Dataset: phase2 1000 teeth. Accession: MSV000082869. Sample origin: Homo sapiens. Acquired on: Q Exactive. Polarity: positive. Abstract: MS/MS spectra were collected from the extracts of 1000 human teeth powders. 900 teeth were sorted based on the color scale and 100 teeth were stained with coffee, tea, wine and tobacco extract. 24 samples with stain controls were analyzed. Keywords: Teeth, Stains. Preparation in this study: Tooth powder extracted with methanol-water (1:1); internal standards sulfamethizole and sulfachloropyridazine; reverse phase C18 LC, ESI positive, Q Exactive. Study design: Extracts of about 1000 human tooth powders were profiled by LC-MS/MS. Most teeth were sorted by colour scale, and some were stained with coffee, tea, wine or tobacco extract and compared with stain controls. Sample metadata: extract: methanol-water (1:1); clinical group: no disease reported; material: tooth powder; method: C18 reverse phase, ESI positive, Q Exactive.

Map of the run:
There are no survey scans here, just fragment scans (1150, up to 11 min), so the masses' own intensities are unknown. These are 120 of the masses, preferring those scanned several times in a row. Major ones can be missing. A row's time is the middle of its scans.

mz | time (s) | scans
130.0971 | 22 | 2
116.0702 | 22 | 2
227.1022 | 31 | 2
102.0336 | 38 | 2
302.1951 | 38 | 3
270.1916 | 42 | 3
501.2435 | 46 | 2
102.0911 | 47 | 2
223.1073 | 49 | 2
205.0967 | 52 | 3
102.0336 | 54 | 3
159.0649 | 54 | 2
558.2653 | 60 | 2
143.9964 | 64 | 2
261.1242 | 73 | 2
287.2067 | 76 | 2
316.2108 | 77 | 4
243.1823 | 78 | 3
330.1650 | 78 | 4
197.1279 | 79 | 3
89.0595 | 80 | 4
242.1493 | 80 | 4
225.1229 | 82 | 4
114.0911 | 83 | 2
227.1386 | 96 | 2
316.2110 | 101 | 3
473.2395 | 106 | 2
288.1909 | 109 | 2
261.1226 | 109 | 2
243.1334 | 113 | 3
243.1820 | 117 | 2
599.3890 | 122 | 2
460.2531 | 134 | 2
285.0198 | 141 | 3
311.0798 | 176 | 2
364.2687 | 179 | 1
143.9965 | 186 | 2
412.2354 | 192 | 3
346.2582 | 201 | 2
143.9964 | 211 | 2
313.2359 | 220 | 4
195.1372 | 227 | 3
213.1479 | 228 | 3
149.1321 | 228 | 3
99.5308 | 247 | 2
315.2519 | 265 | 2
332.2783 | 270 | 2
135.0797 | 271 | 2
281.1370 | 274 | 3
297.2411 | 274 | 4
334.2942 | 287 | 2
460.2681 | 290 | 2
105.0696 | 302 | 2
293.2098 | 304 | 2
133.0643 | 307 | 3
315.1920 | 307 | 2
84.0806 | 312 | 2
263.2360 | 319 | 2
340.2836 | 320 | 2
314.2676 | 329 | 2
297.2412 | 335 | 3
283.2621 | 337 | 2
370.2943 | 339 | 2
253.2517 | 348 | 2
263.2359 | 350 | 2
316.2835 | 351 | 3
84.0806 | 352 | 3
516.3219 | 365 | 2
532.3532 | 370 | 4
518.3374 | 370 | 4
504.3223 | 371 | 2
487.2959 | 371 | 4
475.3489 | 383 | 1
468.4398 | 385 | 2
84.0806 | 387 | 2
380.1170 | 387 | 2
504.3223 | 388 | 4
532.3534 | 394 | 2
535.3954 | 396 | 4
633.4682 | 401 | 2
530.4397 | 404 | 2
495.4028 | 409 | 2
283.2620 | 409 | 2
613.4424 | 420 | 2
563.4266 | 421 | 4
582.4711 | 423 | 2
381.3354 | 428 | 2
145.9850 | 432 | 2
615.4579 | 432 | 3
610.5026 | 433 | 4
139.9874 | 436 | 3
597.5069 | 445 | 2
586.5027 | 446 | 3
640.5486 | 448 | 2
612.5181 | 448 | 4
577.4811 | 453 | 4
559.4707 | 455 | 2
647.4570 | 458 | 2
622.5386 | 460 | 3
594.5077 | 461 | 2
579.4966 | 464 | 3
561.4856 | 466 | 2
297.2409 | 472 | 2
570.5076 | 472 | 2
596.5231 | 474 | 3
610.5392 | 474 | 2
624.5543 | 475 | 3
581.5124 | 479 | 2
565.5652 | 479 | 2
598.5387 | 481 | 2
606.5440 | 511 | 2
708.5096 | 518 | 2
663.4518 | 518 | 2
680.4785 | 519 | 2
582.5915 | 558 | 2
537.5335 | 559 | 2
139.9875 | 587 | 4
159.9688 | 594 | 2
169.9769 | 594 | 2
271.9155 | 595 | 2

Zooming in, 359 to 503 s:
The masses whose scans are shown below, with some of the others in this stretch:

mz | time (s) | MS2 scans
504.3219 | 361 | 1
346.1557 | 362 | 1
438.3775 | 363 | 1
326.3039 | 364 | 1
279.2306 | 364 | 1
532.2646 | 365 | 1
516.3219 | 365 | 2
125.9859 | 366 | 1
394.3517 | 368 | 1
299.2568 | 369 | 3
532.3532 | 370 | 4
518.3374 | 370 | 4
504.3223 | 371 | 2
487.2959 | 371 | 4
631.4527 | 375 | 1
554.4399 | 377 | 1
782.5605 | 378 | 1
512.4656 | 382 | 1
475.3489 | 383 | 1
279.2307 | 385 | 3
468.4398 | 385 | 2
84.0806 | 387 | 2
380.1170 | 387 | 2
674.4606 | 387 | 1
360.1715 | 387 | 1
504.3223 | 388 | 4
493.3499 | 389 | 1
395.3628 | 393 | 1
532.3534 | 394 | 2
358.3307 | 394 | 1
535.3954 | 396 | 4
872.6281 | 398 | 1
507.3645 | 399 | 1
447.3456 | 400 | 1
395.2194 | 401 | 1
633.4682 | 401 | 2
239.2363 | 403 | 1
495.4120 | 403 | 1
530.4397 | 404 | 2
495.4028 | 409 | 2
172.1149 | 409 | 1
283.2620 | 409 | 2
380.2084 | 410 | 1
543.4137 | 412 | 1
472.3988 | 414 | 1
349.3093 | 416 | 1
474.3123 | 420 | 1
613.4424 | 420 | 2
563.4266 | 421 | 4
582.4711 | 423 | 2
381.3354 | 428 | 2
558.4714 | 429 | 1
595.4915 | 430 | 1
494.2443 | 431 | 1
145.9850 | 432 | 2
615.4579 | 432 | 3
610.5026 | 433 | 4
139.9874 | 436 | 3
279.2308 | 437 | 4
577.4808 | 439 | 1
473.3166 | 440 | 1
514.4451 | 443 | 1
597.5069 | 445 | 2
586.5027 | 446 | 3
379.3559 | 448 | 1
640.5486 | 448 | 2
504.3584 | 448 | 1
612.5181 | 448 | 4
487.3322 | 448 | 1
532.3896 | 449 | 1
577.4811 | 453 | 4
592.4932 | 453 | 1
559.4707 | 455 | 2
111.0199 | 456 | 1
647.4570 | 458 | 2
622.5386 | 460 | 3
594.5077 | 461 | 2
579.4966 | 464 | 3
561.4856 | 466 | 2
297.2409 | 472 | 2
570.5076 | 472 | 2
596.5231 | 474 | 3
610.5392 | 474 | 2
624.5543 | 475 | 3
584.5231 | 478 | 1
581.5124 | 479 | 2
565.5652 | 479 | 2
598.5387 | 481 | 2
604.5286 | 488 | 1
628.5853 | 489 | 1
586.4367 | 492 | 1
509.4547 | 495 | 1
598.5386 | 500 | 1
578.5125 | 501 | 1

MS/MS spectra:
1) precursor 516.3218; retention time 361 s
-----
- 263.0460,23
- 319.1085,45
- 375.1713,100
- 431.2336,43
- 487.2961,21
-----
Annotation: Ion formula probably C32H42N3O3+. This scan alone may not settle the call.

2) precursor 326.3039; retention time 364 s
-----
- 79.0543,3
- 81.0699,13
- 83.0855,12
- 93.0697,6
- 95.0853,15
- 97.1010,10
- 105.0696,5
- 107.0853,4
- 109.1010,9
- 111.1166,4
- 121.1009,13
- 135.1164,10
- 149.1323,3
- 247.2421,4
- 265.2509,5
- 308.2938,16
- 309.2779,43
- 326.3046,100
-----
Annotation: A weak lead: NAE 18:1, C20H39NO2, [M+H]+. Confidence 0.53.
Peak formulas, by exact mass:
326.3046 = C20H40NO2+ precursor
309.2779 = C20H37O2+
308.2938 = C20H38NO+
247.2421 = C18H31+
149.1323 = C11H17+
135.1164 = C10H15+
121.1009 = C9H13+
111.1166 = C8H15+
109.1010 = C8H13+
107.0853 = C8H11+
105.0696 = C8H9+
97.1010 = C7H13+
95.0853 = C7H11+
93.0697 = C7H9+
83.0855 = C6H11+
81.0699 = C6H9+
79.0543 = C6H7+

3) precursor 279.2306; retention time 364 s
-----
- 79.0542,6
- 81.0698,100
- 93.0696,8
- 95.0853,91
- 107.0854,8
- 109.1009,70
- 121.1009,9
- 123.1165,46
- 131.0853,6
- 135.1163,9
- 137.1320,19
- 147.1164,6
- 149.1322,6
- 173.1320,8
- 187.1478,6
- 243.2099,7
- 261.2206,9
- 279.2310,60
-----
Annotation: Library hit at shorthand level: FA 18:3 | C18H30O2 | [M+H]+.
Peak formulas, by exact mass:
279.2310 = C18H31O2+ precursor
261.2206 = C18H29O+
243.2099 = C18H27+
149.1322 = C11H17+
147.1164 = C11H15+
137.1320 = C10H17+
135.1163 = C10H15+
131.0853 = C10H11+
123.1165 = C9H15+
121.1009 = C9H13+
109.1009 = C8H13+
107.0854 = C8H11+
95.0853 = C7H11+
93.0696 = C7H9+
81.0698 = C6H9+
79.0542 = C6H7+

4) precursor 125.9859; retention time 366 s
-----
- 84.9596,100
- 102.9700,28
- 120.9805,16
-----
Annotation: Reads as calcium adduct ion (CaC3H4NO2+). Confidence 0.65.

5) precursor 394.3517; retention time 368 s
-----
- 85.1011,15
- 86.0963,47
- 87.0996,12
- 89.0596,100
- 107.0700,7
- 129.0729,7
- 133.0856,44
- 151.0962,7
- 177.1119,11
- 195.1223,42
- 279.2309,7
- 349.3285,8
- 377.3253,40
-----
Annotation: Ion formula probably C21H48NO5+. Confidence 0.60.
Peak formulas, by exact mass:
377.3253 = C21H45O5+
195.1223 = C8H19O5+
151.0962 = C6H15O4+
107.0700 = C4H11O3+
85.1011 = C6H13+

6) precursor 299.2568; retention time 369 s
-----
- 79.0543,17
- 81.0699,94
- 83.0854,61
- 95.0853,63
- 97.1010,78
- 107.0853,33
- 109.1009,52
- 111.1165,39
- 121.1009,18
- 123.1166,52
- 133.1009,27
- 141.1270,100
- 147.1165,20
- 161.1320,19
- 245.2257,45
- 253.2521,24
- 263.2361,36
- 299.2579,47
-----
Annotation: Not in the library, but it fragments like FA 18:2 offset by +18.0106 = +H2O. (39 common, 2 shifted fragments) That gives C18H35O3+. Probably water added: a hydrated form, or a less dehydrated ion of the same compound; the site is not known. The link is tentative.
Peak formulas, by exact mass:
299.2579 = C18H35O3+ precursor
263.2361 = C18H31O+
245.2257 = C18H29+
161.1320 = C12H17+
147.1165 = C11H15+
141.1270 = C9H17O+
133.1009 = C10H13+
123.1166 = C9H15+
121.1009 = C9H13+
111.1165 = C8H15+
109.1009 = C8H13+
107.0853 = C8H11+
97.1010 = C7H13+
95.0853 = C7H11+
83.0854 = C6H11+
81.0699 = C6H9+

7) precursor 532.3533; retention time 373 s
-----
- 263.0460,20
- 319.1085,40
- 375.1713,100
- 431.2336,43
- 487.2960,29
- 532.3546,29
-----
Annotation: Formula candidates: C31H51NO4P+, score 0.43. Precursor loses C2H7N to 487.2960.

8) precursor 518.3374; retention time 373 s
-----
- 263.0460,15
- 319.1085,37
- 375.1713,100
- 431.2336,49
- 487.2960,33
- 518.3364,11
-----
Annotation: Formula candidates: C30H49NO4P+, score 0.40. Precursor loses CH5N to 487.2960.

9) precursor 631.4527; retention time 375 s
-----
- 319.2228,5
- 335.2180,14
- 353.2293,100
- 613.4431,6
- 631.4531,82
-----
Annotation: C36H64NaO7+; most likely C36H64O7 as [M+Na]+. No structure assigned. Confidence 0.72.
Peak formulas, by exact mass:
631.4531 = C36H64NaO7+ precursor
613.4431 = C36H62NaO6+
353.2293 = C18H34NaO5+
335.2180 = C18H32NaO4+
319.2228 = C18H32NaO3+

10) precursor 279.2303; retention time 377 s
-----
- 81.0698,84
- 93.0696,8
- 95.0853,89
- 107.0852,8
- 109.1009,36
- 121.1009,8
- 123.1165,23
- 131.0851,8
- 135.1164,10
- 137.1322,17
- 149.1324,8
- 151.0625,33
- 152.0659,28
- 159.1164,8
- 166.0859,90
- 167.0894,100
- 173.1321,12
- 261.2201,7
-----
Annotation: Ion formula probably C18H31O2+.

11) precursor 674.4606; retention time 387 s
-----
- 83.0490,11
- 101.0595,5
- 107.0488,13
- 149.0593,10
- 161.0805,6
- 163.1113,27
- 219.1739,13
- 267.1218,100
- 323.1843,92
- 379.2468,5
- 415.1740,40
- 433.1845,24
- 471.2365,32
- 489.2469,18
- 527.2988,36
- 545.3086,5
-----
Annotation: Likely CC(C)(C)c1cc(CCC(=O)OCC(CO)(CO)COC(=O)CCc2cc(C(C)(C)C)c(O)c(C(C)(C)C)c2)cc(C(C)(C)C)c1O (C39H60O8, [M+NH4]+). Confidence 0.77. Class: Benzene and substituted derivatives.
Peak formulas, by exact mass:
545.3086 = C31H45O8+
489.2469 = C27H37O8+
433.1845 = C23H29O8+
379.2468 = C22H35O5+
323.1843 = C18H27O5+
267.1218 = C14H19O5+
219.1739 = C15H23O+ (*Cc1cc(C(C)(C)C)c(O)c(C(C)(C)C)c1)
163.1113 = C11H15O+
161.0805 = C7H13O4+
149.0593 = C9H9O2+
107.0488 = C7H7O+ hydroxybenzyl
101.0595 = C5H9O2+
83.0490 = C5H7O+
Chance of each structure for C39H60O8 [M+NH4]+:
CC(C)(C)c1cc(CCC(=O)OCC(CO)(CO)COC(=O)CCc2cc(C(C)(C)C)c(O)c(C(C)(C)C)c2)cc(C(C)(C)C)c1O, p=77%
other, p=23%

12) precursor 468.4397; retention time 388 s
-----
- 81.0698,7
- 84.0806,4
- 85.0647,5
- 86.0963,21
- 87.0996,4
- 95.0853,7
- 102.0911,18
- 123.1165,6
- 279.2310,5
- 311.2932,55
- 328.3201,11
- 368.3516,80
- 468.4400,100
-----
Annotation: [M+H]+ of C29H57NO3; a weak lead is CCCCCCCCCCCCCCCCCC(=O)OCCN1C(C)(C)CC(O)CC1(C)C or something close to it. Confidence 0.69. Class: Fatty Acyls.
Peak formulas, by exact mass:
468.4400 = C29H58NO3+ precursor
368.3516 = C23H46NO2+
328.3201 = C20H42NO2+
311.2932 = C20H39O2+
123.1165 = C9H15+
102.0911 = C5H12NO+
95.0853 = C7H11+
86.0963 = C5H12N+
85.0647 = C5H9O+
84.0806 = C5H10N+
81.0698 = C6H9+

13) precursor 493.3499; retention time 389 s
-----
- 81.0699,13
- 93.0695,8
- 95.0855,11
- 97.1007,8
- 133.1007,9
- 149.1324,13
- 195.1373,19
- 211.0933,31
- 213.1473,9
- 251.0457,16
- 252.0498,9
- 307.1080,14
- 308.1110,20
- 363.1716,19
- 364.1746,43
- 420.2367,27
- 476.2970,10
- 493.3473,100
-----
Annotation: Low-mass fragments fit 149.1324 C11H17+, 133.1007 C10H13+, 97.1007 C7H13+, 95.0855 C7H11+, 93.0695 C7H9+, 81.0699 C6H9+.

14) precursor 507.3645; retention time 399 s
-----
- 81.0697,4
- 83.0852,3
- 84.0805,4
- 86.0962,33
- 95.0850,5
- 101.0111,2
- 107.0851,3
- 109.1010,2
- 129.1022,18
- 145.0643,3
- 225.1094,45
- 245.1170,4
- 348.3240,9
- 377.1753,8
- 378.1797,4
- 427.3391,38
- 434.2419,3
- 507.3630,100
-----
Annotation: Low-mass fragments fit 129.1022 C6H13N2O+, 109.1010 C8H13+, 107.0851 C8H11+, 95.0850 C7H11+, 86.0962 C5H12N+, 84.0805 C5H10N+, 83.0852 C6H11+, 81.0697 C6H9+.

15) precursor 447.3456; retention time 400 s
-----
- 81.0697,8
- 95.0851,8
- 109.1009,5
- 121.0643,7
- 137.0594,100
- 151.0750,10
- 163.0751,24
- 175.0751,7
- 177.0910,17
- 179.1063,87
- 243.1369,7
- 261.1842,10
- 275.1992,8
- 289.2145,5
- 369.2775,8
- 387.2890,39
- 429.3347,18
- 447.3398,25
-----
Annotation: Composition C28H47O4+; not identified further. Confidence 0.93.
Peak formulas, by exact mass:
429.3347 = C28H45O3+
387.2890 = C25H39O3+
369.2775 = C25H37O2+
289.2145 = C19H29O2+
275.1992 = C18H27O2+
261.1842 = C17H25O2+
243.1369 = C16H19O2+
179.1063 = C11H15O2+
177.0910 = C11H13O2+
175.0751 = C11H11O2+
163.0751 = C10H11O2+
151.0750 = C9H11O2+
137.0594 = C8H9O2+
121.0643 = C8H9O+
109.1009 = C8H13+
95.0851 = C7H11+
81.0697 = C6H9+

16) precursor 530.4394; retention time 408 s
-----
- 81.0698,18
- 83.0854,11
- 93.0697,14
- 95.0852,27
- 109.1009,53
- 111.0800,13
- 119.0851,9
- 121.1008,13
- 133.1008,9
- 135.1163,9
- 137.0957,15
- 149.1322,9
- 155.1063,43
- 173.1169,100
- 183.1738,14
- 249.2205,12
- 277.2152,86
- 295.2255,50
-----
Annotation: C30H60NO6+; most likely C30H56O6 as [M+NH4]+. No structure assigned. Confidence 0.96. Class: Fatty Acyls.
Peak formulas, by exact mass:
277.2152 = C18H29O2+
249.2205 = C17H29O+
183.1738 = C12H23O+
173.1169 = C9H17O3+
155.1063 = C9H15O2+
149.1322 = C11H17+
137.0957 = C9H13O+
135.1163 = C10H15+
133.1008 = C10H13+
121.1008 = C9H13+
119.0851 = C9H11+
111.0800 = C7H11O+
109.1009 = C8H13+
95.0852 = C7H11+
93.0697 = C7H9+
83.0854 = C6H11+
81.0698 = C6H9+

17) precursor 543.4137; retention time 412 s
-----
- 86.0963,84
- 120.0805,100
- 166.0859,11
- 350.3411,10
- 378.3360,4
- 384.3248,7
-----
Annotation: C33H55N2O4+; most likely C33H54N2O4 as [M+H]+. No structure assigned. Confidence 0.99. Class: Carboxylic acids and derivatives.
Peak formulas, by exact mass:
384.3248 = C26H42NO+
378.3360 = C24H44NO2+
350.3411 = C23H44NO+
166.0859 = C9H12NO2+
120.0805 = C8H10N+
86.0963 = C5H12N+
Chance of each structure for C33H54N2O4 [M+H]+:
CCCCCCCCC=CCCCCCCCC(=O)NC(CC(C)C)C(=O)NC(Cc1ccccc1)C(=O)O (in silico), p=7%
CCCCCCCCC=CCCCCCCCC(=O)NC(C(=O)NC(Cc1ccccc1)C(=O)O)C(C)CC (in silico), p=5%
other, p=88%

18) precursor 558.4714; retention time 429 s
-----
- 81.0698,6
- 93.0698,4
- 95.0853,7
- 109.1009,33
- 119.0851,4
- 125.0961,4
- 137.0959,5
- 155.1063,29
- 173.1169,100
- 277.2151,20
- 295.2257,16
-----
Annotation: Ion C32H64NO6+; neutral C32H60O6, RDBE 3; structure open.
Peak formulas, by exact mass:
295.2257 = C18H31O3+
277.2151 = C18H29O2+
173.1169 = C9H17O3+
155.1063 = C9H15O2+
137.0959 = C9H13O+
125.0961 = C8H13O+
119.0851 = C9H11+
109.1009 = C8H13+
95.0853 = C7H11+
93.0698 = C7H9+
81.0698 = C6H9+

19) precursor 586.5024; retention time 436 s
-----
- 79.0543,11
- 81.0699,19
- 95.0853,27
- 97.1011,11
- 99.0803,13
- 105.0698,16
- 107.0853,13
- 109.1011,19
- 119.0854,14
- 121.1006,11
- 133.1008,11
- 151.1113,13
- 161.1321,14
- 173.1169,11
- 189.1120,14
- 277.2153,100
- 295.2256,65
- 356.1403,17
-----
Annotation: C34H68NO6+; most likely C34H64O6 as [M+NH4]+. No structure assigned. Confidence 0.96.
Peak formulas, by exact mass:
295.2256 = C18H31O3+
277.2153 = C18H29O2+
189.1120 = C9H17O4+
173.1169 = C9H17O3+
161.1321 = C12H17+
151.1113 = C10H15O+
133.1008 = C10H13+
121.1006 = C9H13+
119.0854 = C9H11+
109.1011 = C8H13+
107.0853 = C8H11+
105.0698 = C8H9+
99.0803 = C6H11O+
97.1011 = C7H13+
95.0853 = C7H11+
81.0699 = C6H9+
79.0543 = C6H7+

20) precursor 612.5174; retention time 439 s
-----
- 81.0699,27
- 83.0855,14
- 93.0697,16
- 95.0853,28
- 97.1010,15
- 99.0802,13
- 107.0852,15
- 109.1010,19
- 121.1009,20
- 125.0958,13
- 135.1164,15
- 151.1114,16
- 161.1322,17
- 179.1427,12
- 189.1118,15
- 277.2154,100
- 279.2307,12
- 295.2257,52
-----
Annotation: C36H70NO6+; most likely C36H66O6 as [M+NH4]+. No structure assigned. Confidence 0.89.
Peak formulas, by exact mass:
295.2257 = C18H31O3+
279.2307 = C18H31O2+
277.2154 = C18H29O2+
189.1118 = C9H17O4+
179.1427 = C12H19O+
161.1322 = C12H17+
151.1114 = C10H15O+
135.1164 = C10H15+
125.0958 = C8H13O+
121.1009 = C9H13+
109.1010 = C8H13+
107.0852 = C8H11+
99.0802 = C6H11O+
97.1010 = C7H13+
95.0853 = C7H11+
93.0697 = C7H9+
83.0855 = C6H11+
81.0699 = C6H9+

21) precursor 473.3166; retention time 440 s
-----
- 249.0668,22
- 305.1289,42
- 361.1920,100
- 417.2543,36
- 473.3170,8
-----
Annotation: C29H46O3P+; most likely C29H45O3P as [M+H]+. No structure assigned. Confidence 0.93. Class: Benzene and substituted derivatives.
Peak formulas, by exact mass:
473.3170 = C29H46O3P+ precursor
417.2543 = C25H38O3P+
361.1920 = C21H30O3P+
305.1289 = C17H22O3P+
249.0668 = C13H14O3P+
Chance of each structure for C29H45O3P [M+H]+:
CC(C)(C)c1ccc(OP(C)(=O)Oc2ccc(C(C)(C)C)cc2C(C)(C)C)c(C(C)(C)C)c1, p=25%
bis(2,4-ditert-butylphenyl) methyl phosphite, COP(Oc1ccc(C(C)(C)C)cc1C(C)(C)C)Oc1ccc(C(C)(C)C)cc1C(C)(C)C, p=14%
Cc1cc(C(C)(C)C)c(OP(O)Oc2ccc(C(C)(C)C)cc2C(C)(C)C)c(C(C)(C)C)c1, p=11%
other, p=50%

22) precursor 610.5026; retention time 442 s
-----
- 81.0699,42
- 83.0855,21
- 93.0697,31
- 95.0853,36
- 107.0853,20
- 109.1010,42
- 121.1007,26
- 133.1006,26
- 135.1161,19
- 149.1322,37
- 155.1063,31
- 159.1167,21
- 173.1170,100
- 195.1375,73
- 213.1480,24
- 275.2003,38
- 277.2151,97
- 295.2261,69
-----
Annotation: C36H68NO6+; most likely C36H64O6 as [M+NH4]+. No structure assigned. Confidence 0.97. Class: Fatty Acyls.
Peak formulas, by exact mass:
295.2261 = C18H31O3+
277.2151 = C18H29O2+
275.2003 = C18H27O2+
213.1480 = C12H21O3+
195.1375 = C12H19O2+
173.1170 = C9H17O3+
159.1167 = C12H15+
155.1063 = C9H15O2+
149.1322 = C11H17+
135.1161 = C10H15+
133.1006 = C10H13+
121.1007 = C9H13+
109.1010 = C8H13+
107.0853 = C8H11+
95.0853 = C7H11+
93.0697 = C7H9+
83.0855 = C6H11+
81.0699 = C6H9+

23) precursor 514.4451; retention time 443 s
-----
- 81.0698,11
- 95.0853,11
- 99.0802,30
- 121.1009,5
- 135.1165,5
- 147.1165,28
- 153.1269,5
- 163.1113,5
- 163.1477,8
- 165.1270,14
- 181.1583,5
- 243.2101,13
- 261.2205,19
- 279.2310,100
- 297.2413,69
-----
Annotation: Composition C30H60NO5+; not identified further. Confidence 0.98.
Peak formulas, by exact mass:
297.2413 = C18H33O3+
279.2310 = C18H31O2+
261.2205 = C18H29O+
243.2101 = C18H27+
181.1583 = C12H21O+
165.1270 = C11H17O+
163.1477 = C12H19+
163.1113 = C11H15O+
153.1269 = C10H17O+
147.1165 = C11H15+
135.1165 = C10H15+
121.1009 = C9H13+
99.0802 = C6H11O+
95.0853 = C7H11+
81.0698 = C6H9+

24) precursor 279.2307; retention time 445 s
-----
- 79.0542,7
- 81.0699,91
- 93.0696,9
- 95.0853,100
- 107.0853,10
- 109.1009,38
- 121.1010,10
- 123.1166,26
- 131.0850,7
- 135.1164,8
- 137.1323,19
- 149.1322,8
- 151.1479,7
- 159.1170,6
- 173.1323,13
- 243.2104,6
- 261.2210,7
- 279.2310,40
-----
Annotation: Lipid FA 18:3 (C18H30O2, [M+H]+), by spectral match. Double-bond position and branching are not determined. (fatty acid).
Peak formulas, by exact mass:
279.2310 = C18H31O2+ precursor
261.2210 = C18H29O+
243.2104 = C18H27+
151.1479 = C11H19+
149.1322 = C11H17+
137.1323 = C10H17+
135.1164 = C10H15+
131.0850 = C10H11+
123.1166 = C9H15+
121.1010 = C9H13+
109.1009 = C8H13+
107.0853 = C8H11+
95.0853 = C7H11+
93.0696 = C7H9+
81.0699 = C6H9+
79.0542 = C6H7+

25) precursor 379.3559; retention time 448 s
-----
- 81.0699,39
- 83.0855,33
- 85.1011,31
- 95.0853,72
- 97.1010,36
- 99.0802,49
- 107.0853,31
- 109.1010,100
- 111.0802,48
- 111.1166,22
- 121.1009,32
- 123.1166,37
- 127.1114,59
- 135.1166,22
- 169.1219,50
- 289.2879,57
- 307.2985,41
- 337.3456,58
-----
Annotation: Composition C25H47O2+; not identified further. Confidence 0.98.
Peak formulas, by exact mass:
337.3456 = C23H45O+
307.2985 = C21H39O+
289.2879 = C21H37+
169.1219 = C10H17O2+
135.1166 = C10H15+
127.1114 = C8H15O+
123.1166 = C9H15+
121.1009 = C9H13+
111.1166 = C8H15+
111.0802 = C7H11O+
109.1010 = C8H13+
107.0853 = C8H11+
99.0802 = C6H11O+
97.1010 = C7H13+
95.0853 = C7H11+
85.1011 = C6H13+
83.0855 = C6H11+
81.0699 = C6H9+

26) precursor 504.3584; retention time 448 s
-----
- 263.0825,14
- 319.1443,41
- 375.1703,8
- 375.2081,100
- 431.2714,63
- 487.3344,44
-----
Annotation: Composition C30H51NO3P+; not identified further. Another ion of the same compound would help confirm this. Confidence 0.93.
Peak formulas, by exact mass:
431.2714 = C26H40O3P+
375.2081 = C22H32O3P+
319.1443 = C18H24O3P+
263.0825 = C14H16O3P+

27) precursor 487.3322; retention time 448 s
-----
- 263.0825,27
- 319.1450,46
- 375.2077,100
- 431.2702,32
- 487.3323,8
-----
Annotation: C30H48O3P+; most likely C30H47O3P as [M+H]+. No structure assigned. Confidence 0.98. Class: Benzene and substituted derivatives.
Peak formulas, by exact mass:
487.3323 = C30H48O3P+ precursor
431.2702 = C26H40O3P+
375.2077 = C22H32O3P+
319.1450 = C18H24O3P+
263.0825 = C14H16O3P+
Chance of each structure for C30H47O3P [M+H]+:
CCP(=O)(Oc1ccc(C(C)(C)C)cc1C(C)(C)C)Oc1ccc(C(C)(C)C)cc1C(C)(C)C (in silico), p=8%
bis(2,4-ditert-butyl-6-methylphenyl) hydrogen phosphite, Cc1cc(C(C)(C)C)cc(C(C)(C)C)c1OP(O)Oc1c(C)cc(C(C)(C)C)cc1C(C)(C)C, p=6%
bis(2,4-ditert-butylphenyl) ethyl phosphite, CCOP(Oc1ccc(C(C)(C)C)cc1C(C)(C)C)Oc1ccc(C(C)(C)C)cc1C(C)(C)C, p=4%
bis(2,6-ditert-butyl-4-methylphenyl) hydrogen phosphite, Cc1cc(C(C)(C)C)c(OP(O)Oc2c(C(C)(C)C)cc(C)cc2C(C)(C)C)c(C(C)(C)C)c1, p=4%
other, p=78%

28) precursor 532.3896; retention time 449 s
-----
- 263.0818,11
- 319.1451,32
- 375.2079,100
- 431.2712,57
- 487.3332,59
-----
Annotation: Composition C32H55NO3P+; not identified further. Confidence 0.98. Class: Benzene and substituted derivatives.
Peak formulas, by exact mass:
487.3332 = C30H48O3P+
431.2712 = C26H40O3P+
375.2079 = C22H32O3P+
319.1451 = C18H24O3P+
263.0818 = C14H16O3P+

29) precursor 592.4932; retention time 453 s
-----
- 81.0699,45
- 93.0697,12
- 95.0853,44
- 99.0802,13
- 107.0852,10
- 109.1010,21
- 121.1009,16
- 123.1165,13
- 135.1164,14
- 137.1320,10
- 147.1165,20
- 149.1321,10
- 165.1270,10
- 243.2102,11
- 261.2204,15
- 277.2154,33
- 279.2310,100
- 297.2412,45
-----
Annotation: C36H66NO5+; most likely C36H62O5 as [M+NH4]+. No structure assigned. Confidence 0.82.
Peak formulas, by exact mass:
297.2412 = C18H33O3+
279.2310 = C18H31O2+
277.2154 = C18H29O2+
261.2204 = C18H29O+
243.2102 = C18H27+
165.1270 = C11H17O+
149.1321 = C11H17+
147.1165 = C11H15+
137.1320 = C10H17+
135.1164 = C10H15+
123.1165 = C9H15+
121.1009 = C9H13+
109.1010 = C8H13+
107.0852 = C8H11+
99.0802 = C6H11O+
95.0853 = C7H11+
93.0697 = C7H9+
81.0699 = C6H9+

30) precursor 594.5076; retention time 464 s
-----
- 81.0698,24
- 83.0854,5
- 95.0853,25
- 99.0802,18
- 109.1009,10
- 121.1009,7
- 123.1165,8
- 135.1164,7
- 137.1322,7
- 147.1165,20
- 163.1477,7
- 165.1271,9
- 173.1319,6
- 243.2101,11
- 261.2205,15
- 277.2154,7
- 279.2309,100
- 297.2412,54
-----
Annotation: Ion formula probably C36H68NO5+. Confidence 0.51.
Peak formulas, by exact mass:
297.2412 = C18H33O3+
279.2309 = C18H31O2+
277.2154 = C18H29O2+
261.2205 = C18H29O+
243.2101 = C18H27+
173.1319 = C13H17+
165.1271 = C11H17O+
163.1477 = C12H19+
147.1165 = C11H15+
137.1322 = C10H17+
135.1164 = C10H15+
123.1165 = C9H15+
121.1009 = C9H13+
109.1009 = C8H13+
99.0802 = C6H11O+
95.0853 = C7H11+
83.0854 = C6H11+
81.0698 = C6H9+

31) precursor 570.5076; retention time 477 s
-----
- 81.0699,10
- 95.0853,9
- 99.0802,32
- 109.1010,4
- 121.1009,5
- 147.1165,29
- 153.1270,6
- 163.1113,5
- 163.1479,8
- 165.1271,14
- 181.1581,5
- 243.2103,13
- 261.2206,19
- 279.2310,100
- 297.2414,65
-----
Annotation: C34H68NO5+; most likely C34H64O5 as [M+NH4]+. No structure assigned. Confidence 0.89. Class: Fatty Acyls.
Peak formulas, by exact mass:
297.2414 = C18H33O3+
279.2310 = C18H31O2+
261.2206 = C18H29O+
243.2103 = C18H27+
181.1581 = C12H21O+
165.1271 = C11H17O+
163.1479 = C12H19+
163.1113 = C11H15O+
153.1270 = C10H17O+
147.1165 = C11H15+
121.1009 = C9H13+
109.1010 = C8H13+
99.0802 = C6H11O+
95.0853 = C7H11+
81.0699 = C6H9+

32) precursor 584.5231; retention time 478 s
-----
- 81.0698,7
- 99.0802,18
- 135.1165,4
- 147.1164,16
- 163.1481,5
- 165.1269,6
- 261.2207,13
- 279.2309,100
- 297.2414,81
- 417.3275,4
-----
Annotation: Composition C35H70NO5+; not identified further. Confidence 0.95.
Peak formulas, by exact mass:
297.2414 = C18H33O3+
279.2309 = C18H31O2+
261.2207 = C18H29O+
165.1269 = C11H17O+
163.1481 = C12H19+
147.1164 = C11H15+
135.1165 = C10H15+
99.0802 = C6H11O+
81.0698 = C6H9+

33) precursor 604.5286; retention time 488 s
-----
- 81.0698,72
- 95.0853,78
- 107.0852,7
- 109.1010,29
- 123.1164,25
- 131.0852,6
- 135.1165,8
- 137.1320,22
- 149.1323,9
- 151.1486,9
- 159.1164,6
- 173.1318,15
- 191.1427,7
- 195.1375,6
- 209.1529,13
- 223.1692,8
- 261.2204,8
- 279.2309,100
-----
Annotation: C38H70NO4+; most likely C38H66O4 as [M+NH4]+. No structure assigned. Confidence 0.94.
Peak formulas, by exact mass:
279.2309 = C18H31O2+
261.2204 = C18H29O+
223.1692 = C14H23O2+
209.1529 = C13H21O2+
195.1375 = C12H19O2+
191.1427 = C13H19O+
173.1318 = C13H17+
159.1164 = C12H15+
151.1486 = C11H19+
149.1323 = C11H17+
137.1320 = C10H17+
135.1165 = C10H15+
131.0852 = C10H11+
123.1164 = C9H15+
109.1010 = C8H13+
107.0852 = C8H11+
95.0853 = C7H11+
81.0698 = C6H9+

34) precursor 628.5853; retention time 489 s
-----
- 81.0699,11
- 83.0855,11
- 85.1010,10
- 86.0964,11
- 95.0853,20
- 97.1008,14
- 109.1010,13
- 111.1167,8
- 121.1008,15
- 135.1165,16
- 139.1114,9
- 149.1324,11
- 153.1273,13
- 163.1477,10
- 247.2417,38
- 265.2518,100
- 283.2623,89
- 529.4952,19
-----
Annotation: Composition C38H78NO5+; not identified further. Confidence 0.98. Class: Fatty Acyls.
Peak formulas, by exact mass:
529.4952 = C36H65O2+
283.2623 = C18H35O2+
265.2518 = C18H33O+
247.2417 = C18H31+
163.1477 = C12H19+
153.1273 = C10H17O+
149.1324 = C11H17+
139.1114 = C9H15O+
135.1165 = C10H15+
121.1008 = C9H13+
111.1167 = C8H15+
109.1010 = C8H13+
97.1008 = C7H13+
95.0853 = C7H11+
85.1010 = C6H13+
83.0855 = C6H11+
81.0699 = C6H9+

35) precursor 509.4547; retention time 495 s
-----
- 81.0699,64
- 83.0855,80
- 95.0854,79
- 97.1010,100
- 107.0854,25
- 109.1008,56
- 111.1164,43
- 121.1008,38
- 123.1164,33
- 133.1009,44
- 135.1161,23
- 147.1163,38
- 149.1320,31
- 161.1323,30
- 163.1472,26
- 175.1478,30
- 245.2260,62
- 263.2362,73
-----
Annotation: Composition C32H61O4+; not identified further. Confidence 0.95. Class: Fatty Acyls.
Peak formulas, by exact mass:
263.2362 = C18H31O+
245.2260 = C18H29+
175.1478 = C13H19+
163.1472 = C12H19+
161.1323 = C12H17+
149.1320 = C11H17+
147.1163 = C11H15+
135.1161 = C10H15+
133.1009 = C10H13+
123.1164 = C9H15+
121.1008 = C9H13+
111.1164 = C8H15+
109.1008 = C8H13+
107.0854 = C8H11+
97.1010 = C7H13+
95.0854 = C7H11+
83.0855 = C6H11+
81.0699 = C6H9+

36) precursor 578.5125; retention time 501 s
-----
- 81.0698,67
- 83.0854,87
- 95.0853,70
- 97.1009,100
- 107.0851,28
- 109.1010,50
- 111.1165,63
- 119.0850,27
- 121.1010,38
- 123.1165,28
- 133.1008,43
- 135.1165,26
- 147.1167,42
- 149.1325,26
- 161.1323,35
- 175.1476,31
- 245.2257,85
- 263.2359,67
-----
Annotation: Ion formula probably C36H68NO4+. Confidence 0.59.
Peak formulas, by exact mass:
263.2359 = C18H31O+
245.2257 = C18H29+
175.1476 = C13H19+
161.1323 = C12H17+
149.1325 = C11H17+
147.1167 = C11H15+
135.1165 = C10H15+
133.1008 = C10H13+
123.1165 = C9H15+
121.1010 = C9H13+
119.0850 = C9H11+
111.1165 = C8H15+
109.1010 = C8H13+
107.0851 = C8H11+
97.1009 = C7H13+
95.0853 = C7H11+
83.0854 = C6H11+
81.0698 = C6H9+
Chance of each structure for C36H64O4 [M+NH4]+:
12-[(9Z,12Z)-octadeca-9,12-dienoyl]oxyoctadec-9-enoic acid, CCCCCC=CCC=CCCCCCCCC(=O)OC(CC=CCCCCCCCC(=O)O)CCCCCC, p=11%
CCCCCC=CCC=CCCCCCCCC(=O)OC(=O)CCCCCCCC=CCC(O)CCCCCC, p=6%
FAHFA 36:3, CCCCCC=CCC=CCCCCCCCC(=O)OC(C=CCCCCCCCC)CCCCCCC(=O)O, p=3%
other, p=80%

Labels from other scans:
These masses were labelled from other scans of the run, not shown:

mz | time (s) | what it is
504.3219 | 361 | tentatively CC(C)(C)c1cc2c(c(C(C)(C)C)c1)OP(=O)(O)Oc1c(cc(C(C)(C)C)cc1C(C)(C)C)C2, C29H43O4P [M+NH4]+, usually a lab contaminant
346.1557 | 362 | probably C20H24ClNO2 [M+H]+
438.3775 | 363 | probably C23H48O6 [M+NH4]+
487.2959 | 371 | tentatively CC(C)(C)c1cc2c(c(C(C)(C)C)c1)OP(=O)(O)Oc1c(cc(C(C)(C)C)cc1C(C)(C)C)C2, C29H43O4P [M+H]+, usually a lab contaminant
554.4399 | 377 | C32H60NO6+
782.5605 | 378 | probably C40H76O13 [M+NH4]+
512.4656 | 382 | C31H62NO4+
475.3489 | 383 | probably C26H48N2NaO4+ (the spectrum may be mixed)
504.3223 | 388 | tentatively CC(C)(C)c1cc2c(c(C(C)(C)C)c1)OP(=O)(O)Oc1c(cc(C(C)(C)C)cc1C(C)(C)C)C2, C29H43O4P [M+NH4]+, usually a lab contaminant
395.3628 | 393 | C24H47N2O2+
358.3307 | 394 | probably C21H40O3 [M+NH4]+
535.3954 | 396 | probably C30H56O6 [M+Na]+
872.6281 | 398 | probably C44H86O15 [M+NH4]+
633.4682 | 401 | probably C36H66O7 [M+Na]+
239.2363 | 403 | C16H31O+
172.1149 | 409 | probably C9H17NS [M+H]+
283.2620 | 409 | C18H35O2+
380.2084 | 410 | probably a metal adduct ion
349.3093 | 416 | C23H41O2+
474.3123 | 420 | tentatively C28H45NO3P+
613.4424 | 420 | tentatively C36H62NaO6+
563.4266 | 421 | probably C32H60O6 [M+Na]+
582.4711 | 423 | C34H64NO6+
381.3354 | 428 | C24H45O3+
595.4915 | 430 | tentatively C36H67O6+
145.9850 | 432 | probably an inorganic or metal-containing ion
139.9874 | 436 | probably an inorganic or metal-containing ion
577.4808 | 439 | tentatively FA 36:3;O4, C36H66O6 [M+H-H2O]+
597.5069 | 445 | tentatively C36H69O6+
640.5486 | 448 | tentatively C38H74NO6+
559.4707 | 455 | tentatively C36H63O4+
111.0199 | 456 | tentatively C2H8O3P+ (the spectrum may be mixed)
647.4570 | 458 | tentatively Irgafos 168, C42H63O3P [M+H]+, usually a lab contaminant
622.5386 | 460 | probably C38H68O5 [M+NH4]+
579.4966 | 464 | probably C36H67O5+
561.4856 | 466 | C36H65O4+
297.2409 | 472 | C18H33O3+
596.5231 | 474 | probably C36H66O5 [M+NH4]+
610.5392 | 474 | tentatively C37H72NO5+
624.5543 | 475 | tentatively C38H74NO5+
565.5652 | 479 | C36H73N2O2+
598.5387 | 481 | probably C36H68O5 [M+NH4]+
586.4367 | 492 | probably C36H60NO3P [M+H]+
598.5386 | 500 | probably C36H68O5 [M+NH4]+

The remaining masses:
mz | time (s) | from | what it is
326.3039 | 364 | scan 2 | tentatively NAE 18:1, C20H39NO2 [M+H]+
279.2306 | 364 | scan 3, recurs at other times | putatively FA 18:3, C18H30O2 [M+H]+ (perhaps background, or a peak's tail)
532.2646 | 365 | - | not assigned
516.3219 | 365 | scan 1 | tentatively C32H42N3O3+
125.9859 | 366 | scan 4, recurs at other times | probably a calcium adduct ion (perhaps background, or a peak's tail)
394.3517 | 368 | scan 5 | tentatively C21H48NO5+
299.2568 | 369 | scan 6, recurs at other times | C18H35O3+ (perhaps background, or a peak's tail)
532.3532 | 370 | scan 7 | not assigned
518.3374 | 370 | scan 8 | not assigned
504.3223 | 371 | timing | probably [M+NH4]+ of the molecule that gives 487.2959 (C29H43O4P), usually a lab contaminant
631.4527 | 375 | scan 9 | probably C36H64O7 [M+Na]+
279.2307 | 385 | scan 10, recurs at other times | tentatively C18H31O2+ (perhaps background, or a peak's tail)
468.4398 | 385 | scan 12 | tentatively CCCCCCCCCCCCCCCCCC(=O)OCCN1C(C)(C)CC(O)CC1(C)C or an isomer, C29H57NO3 [M+H]+, usually a lab contaminant
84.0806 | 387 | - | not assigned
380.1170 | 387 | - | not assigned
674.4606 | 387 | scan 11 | likely CC(C)(C)c1cc(CCC(=O)OCC(CO)(CO)COC(=O)CCc2cc(C(C)(C)C)c(O)c(C(C)(C)C)c2)cc(C(C)(C)C)c1O, C39H60O8 [M+NH4]+, usually a lab contaminant
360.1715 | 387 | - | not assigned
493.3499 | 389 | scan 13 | not assigned
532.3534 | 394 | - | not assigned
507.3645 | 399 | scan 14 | not assigned
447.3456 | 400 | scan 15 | C28H47O4+
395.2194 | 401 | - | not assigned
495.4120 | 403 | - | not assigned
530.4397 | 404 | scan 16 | probably C30H56O6 [M+NH4]+
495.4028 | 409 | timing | probably [M+H-H2O]+ of the molecule that gives 530.4397 (C30H56O6)
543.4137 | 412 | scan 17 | probably C33H54N2O4 [M+H]+
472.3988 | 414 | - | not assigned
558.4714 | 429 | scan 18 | C32H64NO6+
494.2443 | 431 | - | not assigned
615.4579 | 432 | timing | probably [M+Na]+ of the molecule that gives 610.5026 (C36H64O6)
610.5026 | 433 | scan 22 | probably C36H64O6 [M+NH4]+
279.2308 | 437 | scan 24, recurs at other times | putatively FA 18:3, C18H30O2 [M+H]+ (perhaps background, or a peak's tail)
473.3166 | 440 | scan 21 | probably C29H45O3P [M+H]+
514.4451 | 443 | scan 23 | C30H60NO5+
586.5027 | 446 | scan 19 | probably C34H64O6 [M+NH4]+
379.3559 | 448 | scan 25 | C25H47O2+
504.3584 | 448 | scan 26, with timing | probably [M+NH4]+ of the molecule that gives 487.3322 (C30H47O3P)
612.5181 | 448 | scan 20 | probably C36H66O6 [M+NH4]+
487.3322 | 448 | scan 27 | probably C30H47O3P [M+H]+
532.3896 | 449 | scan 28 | C32H55NO3P+
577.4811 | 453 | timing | probably [M+H-H2O]+ of the molecule that gives 612.5181 (C36H66O6)
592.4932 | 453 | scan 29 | probably C36H62O5 [M+NH4]+
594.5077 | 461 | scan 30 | tentatively C36H68NO5+
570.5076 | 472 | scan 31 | probably C34H64O5 [M+NH4]+
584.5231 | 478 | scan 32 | C35H70NO5+
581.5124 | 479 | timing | probably [M+H]+ of the molecule that gives 598.5387 (C36H68O5)
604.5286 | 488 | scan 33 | probably C38H66O4 [M+NH4]+
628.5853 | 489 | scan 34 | C38H78NO5+
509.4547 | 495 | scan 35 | C32H61O4+
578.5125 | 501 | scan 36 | tentatively C36H68NO4+

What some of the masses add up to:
- At 371 s, 2 masses probably come from one molecule, tentatively CC(C)(C)c1cc2c(c(C(C)(C)C)c1)OP(=O)(O)Oc1c(cc(C(C)(C)C)cc1C(C)(C)C)C2 (C29H43O4P), usually a lab contaminant: 487.2959 [M+H]+ and 504.3223 [M+NH4]+.
- At 404 s, 2 masses probably come from one molecule, C30H56O6: 530.4397 [M+NH4]+ and 495.4028 [M+H-H2O]+.
- At 433 s, 2 masses probably come from one molecule, C36H64O6: 610.5026 [M+NH4]+ and 615.4579 [M+Na]+.
- At 448 s, 2 masses probably come from one molecule, C36H66O6: 612.5181 [M+NH4]+ and 577.4811 [M+H-H2O]+.
- At 448 s, 2 masses probably come from one molecule, C30H47O3P: 487.3322 [M+H]+ and 504.3584 [M+NH4]+.
- At 481 s, 2 masses probably come from one molecule, C36H68O5: 598.5387 [M+NH4]+ and 581.5124 [M+H]+.